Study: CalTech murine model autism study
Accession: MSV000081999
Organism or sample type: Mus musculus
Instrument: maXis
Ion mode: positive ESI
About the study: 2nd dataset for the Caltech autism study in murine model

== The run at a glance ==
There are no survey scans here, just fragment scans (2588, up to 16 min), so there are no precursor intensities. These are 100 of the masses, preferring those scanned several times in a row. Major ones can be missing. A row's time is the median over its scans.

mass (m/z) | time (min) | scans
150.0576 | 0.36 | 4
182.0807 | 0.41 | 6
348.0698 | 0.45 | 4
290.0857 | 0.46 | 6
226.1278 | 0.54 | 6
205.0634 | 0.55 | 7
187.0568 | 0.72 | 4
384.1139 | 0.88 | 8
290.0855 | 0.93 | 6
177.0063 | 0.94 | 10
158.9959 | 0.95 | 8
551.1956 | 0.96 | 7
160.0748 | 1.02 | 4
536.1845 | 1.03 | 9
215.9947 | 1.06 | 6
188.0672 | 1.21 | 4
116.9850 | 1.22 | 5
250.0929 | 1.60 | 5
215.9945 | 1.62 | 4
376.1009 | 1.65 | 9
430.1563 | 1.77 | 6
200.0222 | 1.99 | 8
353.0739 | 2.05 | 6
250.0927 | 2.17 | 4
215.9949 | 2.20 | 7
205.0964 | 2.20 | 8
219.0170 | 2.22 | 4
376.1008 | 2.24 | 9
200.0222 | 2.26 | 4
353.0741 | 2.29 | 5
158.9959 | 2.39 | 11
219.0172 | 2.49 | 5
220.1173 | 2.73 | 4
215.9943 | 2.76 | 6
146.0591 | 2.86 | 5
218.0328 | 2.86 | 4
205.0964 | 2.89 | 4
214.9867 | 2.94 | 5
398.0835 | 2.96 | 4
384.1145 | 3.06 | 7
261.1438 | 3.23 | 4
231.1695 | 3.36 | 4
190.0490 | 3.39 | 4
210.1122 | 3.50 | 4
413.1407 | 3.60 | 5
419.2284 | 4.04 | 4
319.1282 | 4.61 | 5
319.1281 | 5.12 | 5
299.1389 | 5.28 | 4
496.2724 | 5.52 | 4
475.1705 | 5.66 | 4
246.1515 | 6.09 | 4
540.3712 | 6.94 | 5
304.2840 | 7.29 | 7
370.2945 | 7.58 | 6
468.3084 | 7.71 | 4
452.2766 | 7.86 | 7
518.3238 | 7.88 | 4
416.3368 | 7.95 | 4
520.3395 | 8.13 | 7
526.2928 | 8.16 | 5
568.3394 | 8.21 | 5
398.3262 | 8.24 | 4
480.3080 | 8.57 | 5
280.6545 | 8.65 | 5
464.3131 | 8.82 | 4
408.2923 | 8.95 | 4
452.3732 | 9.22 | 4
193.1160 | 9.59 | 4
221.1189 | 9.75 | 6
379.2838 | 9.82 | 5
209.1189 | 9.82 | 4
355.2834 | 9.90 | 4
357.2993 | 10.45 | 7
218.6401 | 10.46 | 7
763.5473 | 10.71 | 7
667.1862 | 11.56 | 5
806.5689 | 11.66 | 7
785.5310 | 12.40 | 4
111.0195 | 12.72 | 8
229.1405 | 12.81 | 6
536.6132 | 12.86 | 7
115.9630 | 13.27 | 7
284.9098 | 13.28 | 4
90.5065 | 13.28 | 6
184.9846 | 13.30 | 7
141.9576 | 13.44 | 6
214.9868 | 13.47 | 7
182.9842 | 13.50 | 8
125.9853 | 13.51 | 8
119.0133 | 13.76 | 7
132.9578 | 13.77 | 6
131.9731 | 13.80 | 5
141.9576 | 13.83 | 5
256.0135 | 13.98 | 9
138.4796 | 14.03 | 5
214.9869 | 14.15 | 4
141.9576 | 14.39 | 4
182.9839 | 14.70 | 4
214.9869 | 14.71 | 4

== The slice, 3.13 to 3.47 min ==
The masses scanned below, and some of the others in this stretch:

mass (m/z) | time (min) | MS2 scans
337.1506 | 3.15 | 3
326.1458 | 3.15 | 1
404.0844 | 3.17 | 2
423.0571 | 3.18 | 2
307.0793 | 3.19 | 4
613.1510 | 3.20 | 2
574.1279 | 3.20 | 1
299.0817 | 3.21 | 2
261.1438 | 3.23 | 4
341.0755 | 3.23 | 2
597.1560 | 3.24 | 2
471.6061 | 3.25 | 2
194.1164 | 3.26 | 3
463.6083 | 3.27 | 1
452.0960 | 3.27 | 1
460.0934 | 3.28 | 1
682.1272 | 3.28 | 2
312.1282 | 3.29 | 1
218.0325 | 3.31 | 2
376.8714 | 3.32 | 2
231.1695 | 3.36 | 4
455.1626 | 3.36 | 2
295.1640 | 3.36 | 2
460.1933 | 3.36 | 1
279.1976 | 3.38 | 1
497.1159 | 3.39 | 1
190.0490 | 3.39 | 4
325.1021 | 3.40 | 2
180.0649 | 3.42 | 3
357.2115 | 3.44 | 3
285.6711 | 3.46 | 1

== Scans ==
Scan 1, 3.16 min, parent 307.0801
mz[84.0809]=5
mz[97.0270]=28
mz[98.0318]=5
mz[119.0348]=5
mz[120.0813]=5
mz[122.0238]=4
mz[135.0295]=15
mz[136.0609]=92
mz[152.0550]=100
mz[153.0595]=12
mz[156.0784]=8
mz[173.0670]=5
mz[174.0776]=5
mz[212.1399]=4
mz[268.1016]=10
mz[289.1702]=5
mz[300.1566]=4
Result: Tentative composition C15H15O7+. This spectrum alone may not be enough to confirm it. Some main peaks are unassigned, so the spectrum may be mixed.

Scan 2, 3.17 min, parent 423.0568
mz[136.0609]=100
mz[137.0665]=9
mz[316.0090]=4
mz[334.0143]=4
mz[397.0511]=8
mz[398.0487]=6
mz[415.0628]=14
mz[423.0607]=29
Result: Low-mass fragments fit 136.0609 C5H6N5+. Candidate ion formulas, none certain: C11H17N6O8P2+ 0.09. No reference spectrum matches.

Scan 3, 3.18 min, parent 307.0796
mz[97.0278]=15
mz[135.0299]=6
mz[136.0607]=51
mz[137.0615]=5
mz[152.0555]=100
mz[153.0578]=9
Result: Low-mass fragments fit 136.0607 C5H6N5+, 97.0278 C5H5O2+. No formula scored well. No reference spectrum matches.

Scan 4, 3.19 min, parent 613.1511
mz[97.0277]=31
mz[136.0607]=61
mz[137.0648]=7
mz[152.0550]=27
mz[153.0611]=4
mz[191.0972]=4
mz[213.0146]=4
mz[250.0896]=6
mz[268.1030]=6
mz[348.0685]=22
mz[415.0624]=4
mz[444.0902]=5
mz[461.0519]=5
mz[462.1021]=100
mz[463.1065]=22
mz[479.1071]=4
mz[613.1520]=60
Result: Low-mass fragments fit 136.0607 C5H6N5+, 97.0277 C5H5O2+. No formula scored well. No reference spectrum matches.

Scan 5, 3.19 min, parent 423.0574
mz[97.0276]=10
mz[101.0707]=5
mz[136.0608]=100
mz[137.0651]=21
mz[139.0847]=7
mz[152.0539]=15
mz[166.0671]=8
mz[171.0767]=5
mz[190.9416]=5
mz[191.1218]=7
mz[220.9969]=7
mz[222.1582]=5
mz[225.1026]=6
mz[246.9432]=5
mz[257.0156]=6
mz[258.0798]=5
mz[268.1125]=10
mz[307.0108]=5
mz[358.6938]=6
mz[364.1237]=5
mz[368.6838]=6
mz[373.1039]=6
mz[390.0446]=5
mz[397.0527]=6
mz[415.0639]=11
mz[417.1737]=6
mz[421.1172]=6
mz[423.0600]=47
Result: Low-mass fragments fit 136.0608 C5H6N5+, 101.0707 C4H9N2O+, 97.0276 C5H5O2+. No formula scored well. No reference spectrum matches.

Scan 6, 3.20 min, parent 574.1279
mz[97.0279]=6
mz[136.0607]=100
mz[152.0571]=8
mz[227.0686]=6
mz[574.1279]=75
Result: Tentative composition C19H25N7O12P+. Confidence 0.80.
Annotated peaks:
  97.0279 = C5H5O2+
  136.0607 = C5H6N5+
  574.1279 = C19H25N7O12P+ precursor

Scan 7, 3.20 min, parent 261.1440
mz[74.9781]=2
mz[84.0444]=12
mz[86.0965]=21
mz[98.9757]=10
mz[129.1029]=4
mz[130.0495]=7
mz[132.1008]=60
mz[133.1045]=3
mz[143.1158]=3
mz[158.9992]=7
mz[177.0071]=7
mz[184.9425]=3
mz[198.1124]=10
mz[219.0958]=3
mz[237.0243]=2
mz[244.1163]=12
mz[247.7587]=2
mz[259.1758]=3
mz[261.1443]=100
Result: Tentatively gamma-Glutamylleucine, CC(C)CC(NC(=O)CCC(N)C(=O)O)C(=O)O or a related isomer (C11H20N2O5, [M+H]+). Confidence 0.58.
Chance of each structure for C11H20N2O5 [M+H]+:
  0.45 gamma-Glutamylleucine, CC(C)CC(NC(=O)CCC(N)C(=O)O)C(=O)O
  0.20 gamma-Glu-Ile, CCC(C)C(NC(=O)CCC(N)C(=O)O)C(=O)O
  0.04 2-[[(4S)-4-amino-4-carboxybutanoyl]amino]hexanoic acid, CCCCC(NC(=O)CCC(N)C(=O)O)C(=O)O
  0.31 none of these
Annotated peaks:
  84.0444 = C4H6NO+
  86.0965 = C5H12N+
  130.0495 = C5H8NO3+
  132.1008 = C6H14NO2+
  219.0958 = C8H15N2O5+ (C3H6 lost)
  244.1163 = C11H18NO5+ (NH3 lost)
  261.1443 = C11H21N2O5+ precursor

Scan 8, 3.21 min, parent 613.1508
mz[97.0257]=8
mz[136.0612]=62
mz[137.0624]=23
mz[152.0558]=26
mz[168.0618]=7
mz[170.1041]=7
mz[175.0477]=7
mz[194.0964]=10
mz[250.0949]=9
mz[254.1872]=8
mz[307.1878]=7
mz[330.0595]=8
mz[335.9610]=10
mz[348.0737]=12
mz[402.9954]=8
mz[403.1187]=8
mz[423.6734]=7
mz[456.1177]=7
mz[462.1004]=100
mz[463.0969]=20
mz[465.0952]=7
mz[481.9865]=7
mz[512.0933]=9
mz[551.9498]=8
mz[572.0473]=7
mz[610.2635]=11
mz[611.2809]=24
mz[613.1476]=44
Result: Likely formula C20H25N10O11P ([M+H]+, ion C20H26N10O11P+). Confidence 0.74. Class: Purine nucleotides.
Chance of each structure for C20H25N10O11P [M+H]+:
  0.15 Nc1nc2c(ncn2C2OC(COP(=O)(O)OC3C(CO)OC(n4cnc5c(N)ncnc54)C3O)C(O)C2O)c(=O)[nH]1
  0.09 Nc1nc2c(ncn2C2OC(CO)C(O)C2OP(=O)(O)OCC2OC(n3cnc4c(N)ncnc43)C(O)C2O)c(=O)[nH]1
  0.07 Nc1ncc2ncn(C3OC(COP(=O)(O)OC4C(O)C(CO)OC4n4cnc5c(=O)[nH]c(N)nc54)C(O)C3O)c2n1
  0.05 COC1OC(n2cnc3c(=O)[nH]c(N)nc32)C(OP(=O)(O)OCC2OC(n3cnc4cnc(N)nc43)C(O)C2O)C1O
  0.05 Nc1nc2c(ncn2C2OC(CO)C(OP(=O)(O)OCC3OC(n4cnc5c(N)ncnc54)C(O)C3O)C2O)c(=O)[nH]1
  0.59 none of these
Annotated peaks:
  136.0612 = C5H6N5+
  152.0558 = C5H6N5O+
  465.0952 = C11H18N10O9P+
  613.1476 = C20H26N10O11P+ precursor

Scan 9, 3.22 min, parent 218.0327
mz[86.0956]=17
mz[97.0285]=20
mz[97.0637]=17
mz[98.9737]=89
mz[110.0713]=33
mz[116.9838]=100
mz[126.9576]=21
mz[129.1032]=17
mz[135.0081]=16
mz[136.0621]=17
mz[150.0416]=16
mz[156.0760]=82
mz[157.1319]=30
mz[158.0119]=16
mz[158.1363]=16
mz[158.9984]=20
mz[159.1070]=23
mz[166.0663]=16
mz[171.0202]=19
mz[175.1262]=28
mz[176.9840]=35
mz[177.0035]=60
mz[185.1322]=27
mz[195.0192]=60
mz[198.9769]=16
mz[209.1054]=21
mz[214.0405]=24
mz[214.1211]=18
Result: Neutral losses: C2H4O2 to 158.0119. Low-mass fragments fit 97.0285 C5H5O2+. No formula scored well. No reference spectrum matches.

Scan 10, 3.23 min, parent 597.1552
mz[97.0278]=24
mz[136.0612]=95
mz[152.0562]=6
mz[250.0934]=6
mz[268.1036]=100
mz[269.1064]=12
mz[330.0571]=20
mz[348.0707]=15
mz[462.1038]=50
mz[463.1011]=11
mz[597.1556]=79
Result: Likely formula C20H25N10O10P ([M+H]+, ion C20H26N10O10P+). Confidence 0.97. Class: Purine nucleotides.
Chance of each structure for C20H25N10O10P [M+H]+:
  0.46 Nc1ncnc2c1ncn2C1OC(COP(=O)(O)OC2C(CO)OC(n3cnc4c(N)ncnc43)C2O)C(O)C1O
  0.18 Nc1ncnc2c1ncn2C1OC(COP(=O)(O)OC2C(O)C(CO)OC2n2cnc3c(N)ncnc32)C(O)C1O
  0.03 Nc1ncnc2c1ncn2C1OC(COP(=O)(O)OCC2OC(n3cnc4c(N)ncnc43)C(O)C2O)C(O)C1O
  0.03 Nc1ncnc2c1ncn2C1OC(CO)C(OP(=O)(O)OC2C(CO)OC(n3cnc4c(N)ncnc43)C2O)C1O
  0.30 none of these
Annotated peaks:
  97.0278 = C5H5O2+
  136.0612 = C5H6N5+
  152.0562 = C5H6N5O+
  250.0934 = C8H17N3O4P+
  597.1556 = C20H26N10O10P+ precursor

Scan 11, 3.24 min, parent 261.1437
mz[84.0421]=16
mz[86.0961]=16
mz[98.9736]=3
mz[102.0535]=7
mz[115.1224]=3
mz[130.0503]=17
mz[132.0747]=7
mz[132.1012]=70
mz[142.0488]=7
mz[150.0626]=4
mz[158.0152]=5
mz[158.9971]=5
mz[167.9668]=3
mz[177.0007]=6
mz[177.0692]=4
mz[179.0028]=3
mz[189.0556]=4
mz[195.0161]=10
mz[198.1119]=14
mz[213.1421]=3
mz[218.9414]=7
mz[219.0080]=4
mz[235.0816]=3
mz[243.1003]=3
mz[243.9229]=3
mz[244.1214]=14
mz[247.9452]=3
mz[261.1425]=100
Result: Tentatively gamma-Glutamylleucine, CC(C)CC(NC(=O)CCC(N)C(=O)O)C(=O)O or a related isomer (C11H20N2O5, [M+H]+). Confidence 0.58. Class: Carboxylic acids and derivatives.
Chance of each structure for C11H20N2O5 [M+H]+:
  0.34 gamma-Glutamylleucine, CC(C)CC(NC(=O)CCC(N)C(=O)O)C(=O)O
  0.23 gamma-Glu-Ile, CCC(C)C(NC(=O)CCC(N)C(=O)O)C(=O)O
  0.09 2-[[(4S)-4-amino-4-carboxybutanoyl]amino]hexanoic acid, CCCCC(NC(=O)CCC(N)C(=O)O)C(=O)O
  0.04 Glu-Leu, CC(C)CC(NC(=O)C(N)CCC(=O)O)C(=O)O
  0.30 none of these
Annotated peaks:
  86.0961 = C5H12N+
  102.0535 = C4H8NO2+
  115.1224 = C6H15N2+
  132.1012 = C6H14NO2+
  142.0488 = C6H8NO3+
  198.1119 = C10H16NO3+ (CH5NO2 lost)
  261.1425 = C11H21N2O5+ precursor

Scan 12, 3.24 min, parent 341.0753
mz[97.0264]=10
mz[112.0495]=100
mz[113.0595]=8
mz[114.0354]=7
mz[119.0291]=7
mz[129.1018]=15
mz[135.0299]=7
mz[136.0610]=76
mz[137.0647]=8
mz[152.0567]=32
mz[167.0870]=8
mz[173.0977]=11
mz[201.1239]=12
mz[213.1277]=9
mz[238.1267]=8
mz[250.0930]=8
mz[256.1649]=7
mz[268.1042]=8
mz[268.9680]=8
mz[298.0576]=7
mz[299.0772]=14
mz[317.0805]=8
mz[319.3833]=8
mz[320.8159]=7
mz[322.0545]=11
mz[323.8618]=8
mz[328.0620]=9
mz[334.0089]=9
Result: Low-mass fragments fit 136.0610 C5H6N5+, 129.1018 C6H13N2O+, 113.0595 C6H9O2+, 112.0495 C4H6N3O+. No formula scored well. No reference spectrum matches.

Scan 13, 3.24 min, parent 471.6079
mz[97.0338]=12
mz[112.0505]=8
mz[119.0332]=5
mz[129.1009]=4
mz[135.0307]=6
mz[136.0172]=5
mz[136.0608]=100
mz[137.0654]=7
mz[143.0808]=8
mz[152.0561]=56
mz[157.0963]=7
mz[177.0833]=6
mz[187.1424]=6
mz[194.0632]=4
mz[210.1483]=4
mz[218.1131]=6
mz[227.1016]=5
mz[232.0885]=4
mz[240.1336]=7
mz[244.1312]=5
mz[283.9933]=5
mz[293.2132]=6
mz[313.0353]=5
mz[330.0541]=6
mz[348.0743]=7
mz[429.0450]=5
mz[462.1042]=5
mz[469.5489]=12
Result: Low-mass fragments fit 157.0963 C7H13N2O2+, 143.0808 C6H11N2O2+, 136.0608 C5H6N5+, 119.0332 C4H7O4+. No formula scored well. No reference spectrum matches.

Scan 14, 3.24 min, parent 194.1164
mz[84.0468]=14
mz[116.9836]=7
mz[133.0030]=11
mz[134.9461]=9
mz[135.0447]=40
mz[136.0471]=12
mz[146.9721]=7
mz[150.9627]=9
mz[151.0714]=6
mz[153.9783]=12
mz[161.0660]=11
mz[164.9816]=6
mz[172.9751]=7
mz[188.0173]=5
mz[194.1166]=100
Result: Tentative composition C11H16NO2+. This scan alone may not settle the call.

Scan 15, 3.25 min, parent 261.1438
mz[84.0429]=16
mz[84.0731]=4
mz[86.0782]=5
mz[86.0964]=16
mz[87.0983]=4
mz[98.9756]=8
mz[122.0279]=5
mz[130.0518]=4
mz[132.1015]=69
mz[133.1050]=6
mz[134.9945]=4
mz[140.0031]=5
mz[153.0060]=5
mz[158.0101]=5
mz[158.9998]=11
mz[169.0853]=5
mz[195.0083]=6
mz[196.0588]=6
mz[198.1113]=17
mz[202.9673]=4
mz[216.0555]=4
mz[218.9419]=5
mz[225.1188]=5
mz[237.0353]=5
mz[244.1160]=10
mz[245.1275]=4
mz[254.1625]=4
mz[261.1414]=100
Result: Tentatively gamma-Glutamylleucine, CC(C)CC(NC(=O)CCC(N)C(=O)O)C(=O)O or a related isomer (C11H20N2O5, [M+H]+). Confidence 0.58. Class: Carboxylic acids and derivatives.
Chance of each structure for C11H20N2O5 [M+H]+:
  0.34 gamma-Glutamylleucine, CC(C)CC(NC(=O)CCC(N)C(=O)O)C(=O)O
  0.29 gamma-Glu-Ile, CCC(C)C(NC(=O)CCC(N)C(=O)O)C(=O)O
  0.06 2-[[(4S)-4-amino-4-carboxybutanoyl]amino]hexanoic acid, CCCCC(NC(=O)CCC(N)C(=O)O)C(=O)O
  0.31 none of these
Annotated peaks:
  84.0429 = C4H6NO+
  86.0964 = C5H12N+
  132.1015 = C6H14NO2+
  169.0853 = C9H13O3+ (C2H8N2O2 lost)
  198.1113 = C10H16NO3+ (CH5NO2 lost)
  244.1160 = C11H18NO5+ (NH3 lost)
  261.1414 = C11H21N2O5+ precursor

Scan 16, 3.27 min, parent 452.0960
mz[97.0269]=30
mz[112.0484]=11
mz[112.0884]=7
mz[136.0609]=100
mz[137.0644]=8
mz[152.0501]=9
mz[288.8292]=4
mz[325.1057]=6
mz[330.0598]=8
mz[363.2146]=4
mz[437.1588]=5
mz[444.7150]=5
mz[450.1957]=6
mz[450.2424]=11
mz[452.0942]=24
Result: Likely formula C17H18N5O8P ([M+H]+, ion C17H19N5O8P+). Confidence 0.74. Class: Purine nucleotides.
Chance of each structure for C17H18N5O8P [M+H]+:
  0.43 benzoyl-AMP, Nc1ncnc2c1ncn2C1OC(COP(=O)(O)OC(=O)c2ccccc2)C(O)C1O
  0.06 Nc1ncnc2c1ncn2C1OC(COP(=O)(O)O)C(O)C1OC(=O)c1ccccc1
  0.51 none of these
Annotated peaks:
  97.0269 = C5H5O2+
  136.0609 = C5H6N5+
  452.0942 = C17H19N5O8P+ precursor

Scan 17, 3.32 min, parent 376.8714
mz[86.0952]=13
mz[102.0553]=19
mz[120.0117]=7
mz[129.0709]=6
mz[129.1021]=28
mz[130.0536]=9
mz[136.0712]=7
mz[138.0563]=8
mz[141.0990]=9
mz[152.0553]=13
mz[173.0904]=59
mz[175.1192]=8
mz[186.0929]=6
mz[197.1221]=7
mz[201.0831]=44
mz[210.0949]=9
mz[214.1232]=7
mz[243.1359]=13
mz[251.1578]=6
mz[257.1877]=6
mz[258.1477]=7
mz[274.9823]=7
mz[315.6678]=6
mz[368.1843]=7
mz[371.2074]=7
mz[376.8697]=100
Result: Low-mass fragments fit 173.0904 C7H13N2O3+, 129.1021 C6H13N2O+. No formula scored well. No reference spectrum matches.

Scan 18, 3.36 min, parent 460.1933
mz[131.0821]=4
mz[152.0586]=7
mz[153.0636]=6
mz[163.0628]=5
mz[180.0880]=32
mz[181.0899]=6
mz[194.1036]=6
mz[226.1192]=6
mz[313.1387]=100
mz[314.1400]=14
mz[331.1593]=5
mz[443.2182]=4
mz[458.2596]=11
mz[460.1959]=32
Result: Tentatively 5-methyltetrahydrofolic acid, CN1c2c(nc(N)[nH]c2=O)NCC1CNc1ccc(C(=O)NC(CCC(=O)O)C(=O)O)cc1 (C20H25N7O6, [M+H]+). Confidence 0.56. Class: Pteridines and derivatives.
Chance of each structure for C20H25N7O6 [M+H]+:
  0.56 5-methyltetrahydrofolic acid, CN1c2c(nc(N)[nH]c2=O)NCC1CNc1ccc(C(=O)NC(CCC(=O)O)C(=O)O)cc1
  0.44 none of these
Annotated peaks:
  180.0880 = C9H12N2O2+•
  460.1959 = C20H26N7O6+ precursor

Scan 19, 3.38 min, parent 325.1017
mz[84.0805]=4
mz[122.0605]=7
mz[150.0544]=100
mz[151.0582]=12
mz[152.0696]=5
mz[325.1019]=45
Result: The ion is C14H17N2O7+. Confidence 0.99.
Annotated peaks:
  84.0805 = C5H10N+
  150.0544 = C8H8NO2+
  152.0696 = C8H10NO2+
  325.1019 = C14H17N2O7+ precursor

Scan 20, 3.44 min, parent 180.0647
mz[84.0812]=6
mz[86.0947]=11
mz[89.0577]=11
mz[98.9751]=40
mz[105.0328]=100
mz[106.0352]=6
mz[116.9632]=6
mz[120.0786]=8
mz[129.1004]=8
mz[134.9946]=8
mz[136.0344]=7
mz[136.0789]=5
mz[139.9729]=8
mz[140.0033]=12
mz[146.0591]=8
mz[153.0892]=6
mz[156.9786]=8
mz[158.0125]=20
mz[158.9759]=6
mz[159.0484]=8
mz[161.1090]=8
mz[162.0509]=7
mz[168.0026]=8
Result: The ion is C9H10NO3+. Confidence 0.91.
Annotated peaks:
  105.0328 = C7H5O+ (C2H5NO2 lost)

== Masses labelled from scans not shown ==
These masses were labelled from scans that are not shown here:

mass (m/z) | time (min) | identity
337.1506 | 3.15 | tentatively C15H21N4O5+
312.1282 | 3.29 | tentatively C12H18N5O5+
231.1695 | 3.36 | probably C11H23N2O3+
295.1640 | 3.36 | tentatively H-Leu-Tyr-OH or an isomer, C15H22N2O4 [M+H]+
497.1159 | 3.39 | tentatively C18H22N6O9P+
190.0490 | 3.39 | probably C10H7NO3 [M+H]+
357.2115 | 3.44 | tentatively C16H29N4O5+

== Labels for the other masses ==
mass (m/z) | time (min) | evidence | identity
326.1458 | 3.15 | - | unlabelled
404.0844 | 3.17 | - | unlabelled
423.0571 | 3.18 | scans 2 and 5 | unlabelled
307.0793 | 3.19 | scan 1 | tentatively C15H15O7+ (the spectrum may be mixed)
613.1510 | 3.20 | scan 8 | probably C20H25N10O11P [M+H]+
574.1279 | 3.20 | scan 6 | tentatively C19H25N7O12P+
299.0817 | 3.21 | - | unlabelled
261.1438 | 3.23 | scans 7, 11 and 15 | tentatively gamma-Glutamylleucine or an isomer, C11H20N2O5 [M+H]+
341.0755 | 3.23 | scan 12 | unlabelled
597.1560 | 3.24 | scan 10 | probably C20H25N10O10P [M+H]+
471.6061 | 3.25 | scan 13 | unlabelled
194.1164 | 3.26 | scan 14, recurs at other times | tentatively C11H16NO2+ (perhaps background, or a peak's tail)
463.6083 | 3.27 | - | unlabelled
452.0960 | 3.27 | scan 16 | probably C17H18N5O8P [M+H]+
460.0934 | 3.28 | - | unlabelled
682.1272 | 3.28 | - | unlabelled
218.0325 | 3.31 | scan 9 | unlabelled
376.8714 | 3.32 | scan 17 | unlabelled
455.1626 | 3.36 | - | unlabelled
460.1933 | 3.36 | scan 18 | tentatively 5-methyltetrahydrofolic acid, C20H25N7O6 [M+H]+
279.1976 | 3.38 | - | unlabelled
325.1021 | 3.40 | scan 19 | C14H17N2O7+
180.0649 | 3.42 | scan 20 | C9H10NO3+
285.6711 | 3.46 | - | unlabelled